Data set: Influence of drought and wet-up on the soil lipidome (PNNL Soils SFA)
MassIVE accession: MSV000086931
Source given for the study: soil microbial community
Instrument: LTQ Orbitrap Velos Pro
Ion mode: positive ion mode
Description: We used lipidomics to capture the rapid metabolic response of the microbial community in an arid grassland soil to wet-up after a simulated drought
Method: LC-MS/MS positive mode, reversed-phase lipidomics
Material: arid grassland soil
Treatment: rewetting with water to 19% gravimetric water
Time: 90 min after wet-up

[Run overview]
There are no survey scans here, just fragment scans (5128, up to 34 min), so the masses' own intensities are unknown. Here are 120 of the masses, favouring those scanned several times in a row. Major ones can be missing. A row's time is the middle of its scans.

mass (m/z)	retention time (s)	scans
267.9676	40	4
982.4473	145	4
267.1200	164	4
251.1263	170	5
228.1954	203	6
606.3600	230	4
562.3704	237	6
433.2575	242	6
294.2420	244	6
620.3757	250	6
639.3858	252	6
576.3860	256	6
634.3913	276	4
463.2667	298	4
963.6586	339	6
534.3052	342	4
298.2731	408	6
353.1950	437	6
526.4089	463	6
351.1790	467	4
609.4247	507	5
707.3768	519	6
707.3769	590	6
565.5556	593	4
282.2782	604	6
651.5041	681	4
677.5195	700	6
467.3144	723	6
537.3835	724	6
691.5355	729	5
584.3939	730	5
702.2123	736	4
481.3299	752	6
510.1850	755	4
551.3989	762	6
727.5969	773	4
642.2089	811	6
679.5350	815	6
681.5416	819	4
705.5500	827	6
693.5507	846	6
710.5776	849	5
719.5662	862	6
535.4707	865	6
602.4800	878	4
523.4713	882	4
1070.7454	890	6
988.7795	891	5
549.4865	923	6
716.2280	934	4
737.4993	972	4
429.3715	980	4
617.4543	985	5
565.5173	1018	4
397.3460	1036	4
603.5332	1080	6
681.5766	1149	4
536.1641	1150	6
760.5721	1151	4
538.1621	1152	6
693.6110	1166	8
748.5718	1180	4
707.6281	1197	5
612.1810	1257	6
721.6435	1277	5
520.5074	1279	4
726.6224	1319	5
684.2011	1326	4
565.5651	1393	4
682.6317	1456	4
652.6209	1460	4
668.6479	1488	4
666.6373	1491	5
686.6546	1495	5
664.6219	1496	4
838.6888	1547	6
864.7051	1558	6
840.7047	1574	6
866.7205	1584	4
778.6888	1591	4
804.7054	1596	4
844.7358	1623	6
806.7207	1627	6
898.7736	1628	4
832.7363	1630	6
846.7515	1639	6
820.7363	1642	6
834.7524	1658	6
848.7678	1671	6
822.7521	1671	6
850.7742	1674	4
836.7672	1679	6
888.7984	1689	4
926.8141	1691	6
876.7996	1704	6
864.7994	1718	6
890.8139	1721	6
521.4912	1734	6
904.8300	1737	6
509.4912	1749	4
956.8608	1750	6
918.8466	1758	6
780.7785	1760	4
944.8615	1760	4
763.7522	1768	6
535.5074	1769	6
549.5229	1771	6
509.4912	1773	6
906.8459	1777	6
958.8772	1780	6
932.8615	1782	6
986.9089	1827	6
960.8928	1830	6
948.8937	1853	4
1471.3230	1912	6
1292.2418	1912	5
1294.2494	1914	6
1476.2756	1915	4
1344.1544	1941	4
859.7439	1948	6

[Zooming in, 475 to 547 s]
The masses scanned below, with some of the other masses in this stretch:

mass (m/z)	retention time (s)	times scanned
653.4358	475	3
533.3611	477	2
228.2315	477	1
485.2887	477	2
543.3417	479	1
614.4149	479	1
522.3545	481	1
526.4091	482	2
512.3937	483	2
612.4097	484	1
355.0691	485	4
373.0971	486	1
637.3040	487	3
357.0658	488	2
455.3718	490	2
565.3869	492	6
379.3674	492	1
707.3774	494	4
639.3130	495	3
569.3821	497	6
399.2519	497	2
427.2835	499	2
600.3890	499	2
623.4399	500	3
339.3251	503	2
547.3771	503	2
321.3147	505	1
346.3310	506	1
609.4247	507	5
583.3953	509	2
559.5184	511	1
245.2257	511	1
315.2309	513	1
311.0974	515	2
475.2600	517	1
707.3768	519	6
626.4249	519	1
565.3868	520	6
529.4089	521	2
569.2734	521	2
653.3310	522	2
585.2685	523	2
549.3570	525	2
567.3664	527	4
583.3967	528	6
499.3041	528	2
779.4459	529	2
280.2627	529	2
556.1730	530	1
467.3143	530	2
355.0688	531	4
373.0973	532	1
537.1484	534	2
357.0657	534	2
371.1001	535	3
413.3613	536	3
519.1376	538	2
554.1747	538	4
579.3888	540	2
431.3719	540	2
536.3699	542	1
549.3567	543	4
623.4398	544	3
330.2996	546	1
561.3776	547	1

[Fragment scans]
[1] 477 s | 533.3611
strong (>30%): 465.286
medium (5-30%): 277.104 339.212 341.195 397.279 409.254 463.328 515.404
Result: Ion formula probably C35H49O4+. This ion alone may not settle the call. Much of the strong signal is not assigned to this ion.

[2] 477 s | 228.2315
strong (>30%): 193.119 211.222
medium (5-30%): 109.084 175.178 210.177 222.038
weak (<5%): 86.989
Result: Ion formula probably C14H30NO+. A better scan would help confirm this. Much of the strong signal is not assigned to this ion.

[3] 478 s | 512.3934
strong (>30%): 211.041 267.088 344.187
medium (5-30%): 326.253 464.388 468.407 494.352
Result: Ion formula probably C29H54NO6+. A better scan would help confirm this.

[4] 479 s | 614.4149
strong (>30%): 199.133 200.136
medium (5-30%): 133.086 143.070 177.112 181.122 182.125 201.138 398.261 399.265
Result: Ion formula probably C33H58NO9+. What was isolated is the M+2 isotope of that ion.

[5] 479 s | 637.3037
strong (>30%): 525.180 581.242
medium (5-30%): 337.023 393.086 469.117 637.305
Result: Mass differences fit C4H8 to 581.242. Tentative formulas, best first: C27H50NaO15+, score 0.36. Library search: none.

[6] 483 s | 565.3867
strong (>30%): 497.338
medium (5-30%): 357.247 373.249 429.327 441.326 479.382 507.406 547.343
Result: Ion formula probably C36H53O5+. Class: Prenol lipids. A better scan would help confirm this.
Fragment ions: 497.338 = C35H45O2+

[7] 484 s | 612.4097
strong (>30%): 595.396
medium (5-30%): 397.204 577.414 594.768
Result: Ion formula probably C33H58NO9+. A better scan would help confirm this. Much of the strong signal is not assigned to this ion.

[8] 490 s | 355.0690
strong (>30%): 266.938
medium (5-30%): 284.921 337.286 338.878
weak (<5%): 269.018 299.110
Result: Reads as inorganic or metal-containing ion.

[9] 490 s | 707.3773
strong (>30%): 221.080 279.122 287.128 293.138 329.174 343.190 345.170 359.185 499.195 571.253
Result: Tentative formulas, best first: C41H55O10+, score 0.68. The first would be C41H54O10 as [M+H]+. If C41H55O10+: peaks explained: 571.253 C31H39O10+, 499.195 C27H31O9+, 359.185 C21H27O5+, 345.170 C20H25O5+, 343.190 C21H27O4+, 329.174 C20H25O4+, 293.138 C16H21O5+, 287.128 C17H19O4+, 279.122 C15H19O5+, 221.080 C12H13O4+. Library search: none.

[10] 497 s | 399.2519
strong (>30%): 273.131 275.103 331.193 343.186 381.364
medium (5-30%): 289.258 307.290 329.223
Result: Ion formula C25H35O4+; adduct and structure open. A better scan would help confirm this. Much of the strong signal is not assigned to this ion.

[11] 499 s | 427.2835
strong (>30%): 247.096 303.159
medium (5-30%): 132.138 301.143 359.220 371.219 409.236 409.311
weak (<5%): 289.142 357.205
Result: Ion formula probably C27H39O4+.
Fragment ions: 371.219 = C23H31O4+; 359.220 = C22H31O4+; 357.205 = C22H29O4+; 303.159 = C18H23O4+; 301.143 = C18H21O4+; 289.142 = C17H21O4+; 247.096 = C14H15O4+

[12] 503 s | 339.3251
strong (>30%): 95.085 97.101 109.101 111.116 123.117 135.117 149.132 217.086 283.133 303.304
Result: C22H43O2+; most likely C22H42O2 as [M+H]+. No structure assigned.
Fragment ions: 303.304 = C22H39+; 149.132 = C11H17+; 135.117 = C10H15+; 123.117 = C9H15+; 111.116 = C8H15+; 109.101 = C8H13+; 97.101 = C7H13+; 95.085 = C7H11+

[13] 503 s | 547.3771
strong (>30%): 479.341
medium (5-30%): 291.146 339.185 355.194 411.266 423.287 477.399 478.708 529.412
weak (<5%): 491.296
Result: Ion formula probably C36H51O4+. This ion alone may not settle the call. Much of the strong signal is not assigned to this ion.

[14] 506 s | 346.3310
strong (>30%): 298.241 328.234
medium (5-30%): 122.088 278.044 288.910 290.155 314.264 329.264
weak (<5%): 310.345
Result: Ion formula probably C20H44NO3+. Much of the strong signal is not assigned to this ion.

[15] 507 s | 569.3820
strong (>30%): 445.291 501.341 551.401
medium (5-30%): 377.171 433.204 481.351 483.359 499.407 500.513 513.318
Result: Ion formula C35H53O6+; adduct and structure open. A better scan would help confirm this.

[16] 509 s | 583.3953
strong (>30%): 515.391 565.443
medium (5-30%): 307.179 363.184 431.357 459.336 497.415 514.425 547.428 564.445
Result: Ion formula C36H55O6+; adduct and structure open. A better scan would help confirm this. Much of the strong signal is not assigned to this ion.

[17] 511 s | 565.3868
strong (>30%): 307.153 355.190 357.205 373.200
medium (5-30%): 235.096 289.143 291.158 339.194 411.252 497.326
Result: Ion formula probably C36H53O5+. Class: Prenol lipids.
Fragment ions: 497.326 = C31H45O5+; 411.252 = C26H35O4+; 373.200 = C22H29O5+; 357.205 = C22H29O4+; 355.190 = C22H27O4+; 339.194 = C22H27O3+; 307.153 = C17H23O5+; 291.158 = C17H23O4+; 289.143 = C17H21O4+; 235.096 = C13H15O4+

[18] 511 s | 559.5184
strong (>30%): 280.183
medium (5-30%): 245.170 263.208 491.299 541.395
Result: Ion formula probably C36H67N2O2+. This ion alone may not settle the call.

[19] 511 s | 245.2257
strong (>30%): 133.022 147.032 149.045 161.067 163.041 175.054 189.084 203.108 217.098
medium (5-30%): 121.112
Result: Ion formula C18H29+; adduct and structure open. A better scan would help confirm this. Much of the strong signal is not assigned to this ion.

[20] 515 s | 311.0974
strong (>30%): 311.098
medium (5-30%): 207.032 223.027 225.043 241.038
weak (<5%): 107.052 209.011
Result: Reads as siloxane background ion.

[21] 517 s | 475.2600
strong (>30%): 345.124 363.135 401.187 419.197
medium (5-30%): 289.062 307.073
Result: Mass differences fit C4H8 to 419.197. Tentative formulas, best first: C27H40O5P+, score 0.43; C26H39N2O4S+, score 0.12. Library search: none.

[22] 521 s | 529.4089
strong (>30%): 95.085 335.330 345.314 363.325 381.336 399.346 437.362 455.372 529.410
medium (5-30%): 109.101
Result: Ion formula probably C30H57O7+.
Fragment ions: 529.410 = precursor; 455.372 = C27H51O5+; 437.362 = C27H49O4+; 399.346 = C24H47O4+; 381.336 = C24H45O3+; 363.325 = C24H43O2+; 335.330 = C23H43O+; 109.101 = C8H13+; 95.085 = C7H11+

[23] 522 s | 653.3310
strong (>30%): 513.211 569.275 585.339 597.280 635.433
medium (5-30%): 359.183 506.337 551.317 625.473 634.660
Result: Ion formula probably C33H50N4NaO6S+. A better scan would help confirm this.
Chance of each structure for C33H50N4O6S [M+Na]+: Remikiren, CC(C)(C)S(=O)(=O)CC(Cc1ccccc1)C(=O)NC(Cc1cnc[nH]1)C(=O)NC(CC1CCCCC1)C(O)C(O)C1CC1 29%; something else 71%
Fragment ions: 597.280 = C30H44N3NaO6S+•; 513.211 = C24H34N4NaO5S+

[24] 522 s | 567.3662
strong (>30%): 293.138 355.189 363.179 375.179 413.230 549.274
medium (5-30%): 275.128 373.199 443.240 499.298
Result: C35H51O6+; most likely C35H50O6 as [M+H]+. No structure assigned.
Fragment ions: 443.240 = C26H35O6+; 413.230 = C25H33O5+; 375.179 = C21H27O6+; 373.199 = C22H29O5+; 363.179 = C20H27O6+; 355.189 = C22H27O4+; 293.138 = C16H21O5+; 275.128 = C16H19O4+

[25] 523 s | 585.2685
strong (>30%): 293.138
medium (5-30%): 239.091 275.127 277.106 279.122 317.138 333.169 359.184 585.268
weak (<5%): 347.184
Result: Possibly a dimer of the ion at 293.138. Tentative formulas, best first: C32H41O10+, score 0.89. The first would be C32H40O10 as [M+H]+. If C32H41O10+: peaks explained: 359.184 C21H27O5+, 347.184 C20H27O5+, 333.169 C19H25O5+, 317.138 C18H21O5+, 293.138 C16H21O5+, 279.122 C15H19O5+, 277.106 C15H17O5+, 275.127 C16H19O4+, 239.091 C12H15O5+. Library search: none.

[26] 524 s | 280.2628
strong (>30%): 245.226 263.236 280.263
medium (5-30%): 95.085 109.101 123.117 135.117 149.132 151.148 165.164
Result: Ion formula C18H34NO+; adduct and structure open.
Fragment ions: 280.263 = precursor; 263.236 = C18H31O+; 245.226 = C18H29+; 165.164 = C12H21+; 151.148 = C11H19+; 149.132 = C11H17+; 135.117 = C10H15+; 123.117 = C9H15+; 109.101 = C8H13+; 95.085 = C7H11+

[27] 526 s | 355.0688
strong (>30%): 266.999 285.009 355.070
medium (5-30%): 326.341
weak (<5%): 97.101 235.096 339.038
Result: Reads as siloxane background ion.

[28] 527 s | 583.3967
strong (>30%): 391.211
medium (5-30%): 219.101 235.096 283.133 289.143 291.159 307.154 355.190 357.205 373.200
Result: C36H55O6+; most likely C36H54O6 as [M+H]+. No structure assigned.
Fragment ions: 391.211 = C22H31O6+; 373.200 = C22H29O5+; 357.205 = C22H29O4+; 355.190 = C22H27O4+; 307.154 = C17H23O5+; 291.159 = C17H23O4+; 289.143 = C17H21O4+; 283.133 = C18H19O3+; 235.096 = C13H15O4+; 219.101 = C13H15O3+

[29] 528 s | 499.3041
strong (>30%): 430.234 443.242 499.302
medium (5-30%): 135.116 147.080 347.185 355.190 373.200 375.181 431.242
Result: Ion formula probably C30H43O6+.
Fragment ions: 499.302 = precursor; 443.242 = C26H35O6+; 431.242 = C25H35O6+; 430.234 = C25H34O6+•; 375.181 = C21H27O6+; 373.200 = C22H29O5+; 355.190 = C22H27O4+; 347.185 = C20H27O5+; 147.080 = C10H11O+; 135.116 = C10H15+

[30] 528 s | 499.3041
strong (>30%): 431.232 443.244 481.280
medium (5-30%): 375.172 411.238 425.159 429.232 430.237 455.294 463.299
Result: Ion formula probably C30H43O6+. A better scan would help confirm this. Much of the strong signal is not assigned to this ion.

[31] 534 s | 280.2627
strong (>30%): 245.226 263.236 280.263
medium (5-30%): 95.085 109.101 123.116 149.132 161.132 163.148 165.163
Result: Ion formula C18H34NO+; adduct and structure open.
Fragment ions: 280.263 = precursor; 263.236 = C18H31O+; 245.226 = C18H29+; 165.163 = C12H21+; 163.148 = C12H19+; 149.132 = C11H17+; 123.116 = C9H15+; 109.101 = C8H13+; 95.085 = C7H11+

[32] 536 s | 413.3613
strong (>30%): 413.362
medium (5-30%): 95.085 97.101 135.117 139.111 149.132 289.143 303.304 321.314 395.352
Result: [M+H]+ of MG 22:1, C25H48O4.
Fragment ions: 413.362 = precursor; 395.352 = C25H47O3+; 321.314 = C22H41O+; 303.304 = C22H39+; 149.132 = C11H17+; 139.111 = C9H15O+; 135.117 = C10H15+; 97.101 = C7H13+; 95.085 = C7H11+

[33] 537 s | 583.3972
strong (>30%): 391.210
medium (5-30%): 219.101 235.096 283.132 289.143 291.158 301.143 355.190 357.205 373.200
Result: C36H55O6+; most likely C36H54O6 as [M+H]+. No structure assigned.
Fragment ions: 391.210 = C22H31O6+; 373.200 = C22H29O5+; 357.205 = C22H29O4+; 355.190 = C22H27O4+; 301.143 = C18H21O4+; 291.158 = C17H23O4+; 289.143 = C17H21O4+; 283.132 = C18H19O3+; 235.096 = C13H15O4+; 219.101 = C13H15O3+

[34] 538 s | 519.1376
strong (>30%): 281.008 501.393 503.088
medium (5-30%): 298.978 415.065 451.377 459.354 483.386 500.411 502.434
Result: Reads as siloxane background ion. A better scan would help confirm this.

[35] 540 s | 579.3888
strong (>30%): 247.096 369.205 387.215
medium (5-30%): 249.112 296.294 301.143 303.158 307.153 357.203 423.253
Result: No formula scored well. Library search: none.

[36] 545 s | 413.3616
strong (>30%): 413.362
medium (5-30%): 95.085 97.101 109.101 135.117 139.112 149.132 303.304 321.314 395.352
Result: [M+H]+ of MG 22:1, C25H48O4.
Fragment ions: 413.362 = precursor; 395.352 = C25H47O3+; 321.314 = C22H41O+; 303.304 = C22H39+; 149.132 = C11H17+; 139.112 = C9H15O+; 135.117 = C10H15+; 109.101 = C8H13+; 97.101 = C7H13+; 95.085 = C7H11+

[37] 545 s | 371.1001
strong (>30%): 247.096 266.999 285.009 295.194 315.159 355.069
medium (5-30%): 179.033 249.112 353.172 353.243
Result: Reads as siloxane background ion. A better scan would help confirm this.

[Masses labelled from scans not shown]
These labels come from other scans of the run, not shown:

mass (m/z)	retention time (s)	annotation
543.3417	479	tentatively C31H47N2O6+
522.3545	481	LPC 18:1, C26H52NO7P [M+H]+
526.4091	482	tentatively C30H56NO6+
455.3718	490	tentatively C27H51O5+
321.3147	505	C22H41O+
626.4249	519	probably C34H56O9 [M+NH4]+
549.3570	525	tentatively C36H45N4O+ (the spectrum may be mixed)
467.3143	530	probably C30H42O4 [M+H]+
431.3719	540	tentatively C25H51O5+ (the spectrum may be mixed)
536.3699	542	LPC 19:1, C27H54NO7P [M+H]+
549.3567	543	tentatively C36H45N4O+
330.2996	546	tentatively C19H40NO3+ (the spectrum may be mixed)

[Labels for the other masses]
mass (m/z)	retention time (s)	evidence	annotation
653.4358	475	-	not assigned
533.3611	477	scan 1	tentatively C35H49O4+ (the spectrum may be mixed)
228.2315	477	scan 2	tentatively C14H30NO+ (the spectrum may be mixed)
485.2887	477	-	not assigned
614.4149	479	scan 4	perhaps an isotope peak of C33H58NO9+
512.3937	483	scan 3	tentatively C29H54NO6+
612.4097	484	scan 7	tentatively C33H58NO9+ (the spectrum may be mixed)
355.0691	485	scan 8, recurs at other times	probably an inorganic or metal-containing ion (perhaps background, or a peak's tail)
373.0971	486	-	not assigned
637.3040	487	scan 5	not assigned
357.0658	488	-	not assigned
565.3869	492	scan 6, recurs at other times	tentatively C36H53O5+ (perhaps background, or a peak's tail)
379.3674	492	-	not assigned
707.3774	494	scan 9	not assigned
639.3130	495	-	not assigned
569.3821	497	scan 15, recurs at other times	probably C35H53O6+ (perhaps background, or a peak's tail)
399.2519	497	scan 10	probably C25H35O4+ (the spectrum may be mixed)
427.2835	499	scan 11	tentatively C27H39O4+
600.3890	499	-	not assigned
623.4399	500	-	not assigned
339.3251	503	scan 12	probably C22H42O2 [M+H]+
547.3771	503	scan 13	tentatively C36H51O4+ (the spectrum may be mixed)
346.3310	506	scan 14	tentatively C20H44NO3+ (the spectrum may be mixed)
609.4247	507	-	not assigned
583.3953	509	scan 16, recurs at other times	probably C36H55O6+ (the spectrum may be mixed) (perhaps background, or a peak's tail)
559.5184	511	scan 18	tentatively C36H67N2O2+
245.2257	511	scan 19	probably C18H29+ (the spectrum may be mixed)
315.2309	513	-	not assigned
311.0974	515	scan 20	probably a siloxane background ion
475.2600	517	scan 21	not assigned
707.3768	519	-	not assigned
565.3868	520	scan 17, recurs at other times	tentatively C36H53O5+ (perhaps background, or a peak's tail)
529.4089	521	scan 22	tentatively C30H57O7+
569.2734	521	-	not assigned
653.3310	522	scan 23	tentatively C33H50N4NaO6S+
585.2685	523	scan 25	not assigned
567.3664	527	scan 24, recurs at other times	probably C35H50O6 [M+H]+ (perhaps background, or a peak's tail)
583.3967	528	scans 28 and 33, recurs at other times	probably C36H54O6 [M+H]+ (perhaps background, or a peak's tail)
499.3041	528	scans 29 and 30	tentatively C30H43O6+
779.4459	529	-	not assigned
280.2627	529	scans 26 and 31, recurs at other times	C18H34NO+ (perhaps background, or a peak's tail)
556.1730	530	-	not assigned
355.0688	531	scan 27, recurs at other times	probably a siloxane background ion (perhaps background, or a peak's tail)
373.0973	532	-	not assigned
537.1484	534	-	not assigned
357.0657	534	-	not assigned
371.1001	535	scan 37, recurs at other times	probably a siloxane background ion (perhaps background, or a peak's tail)
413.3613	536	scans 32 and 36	MG 22:1, C25H48O4 [M+H]+
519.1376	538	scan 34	probably a siloxane background ion
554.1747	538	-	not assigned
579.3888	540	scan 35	not assigned
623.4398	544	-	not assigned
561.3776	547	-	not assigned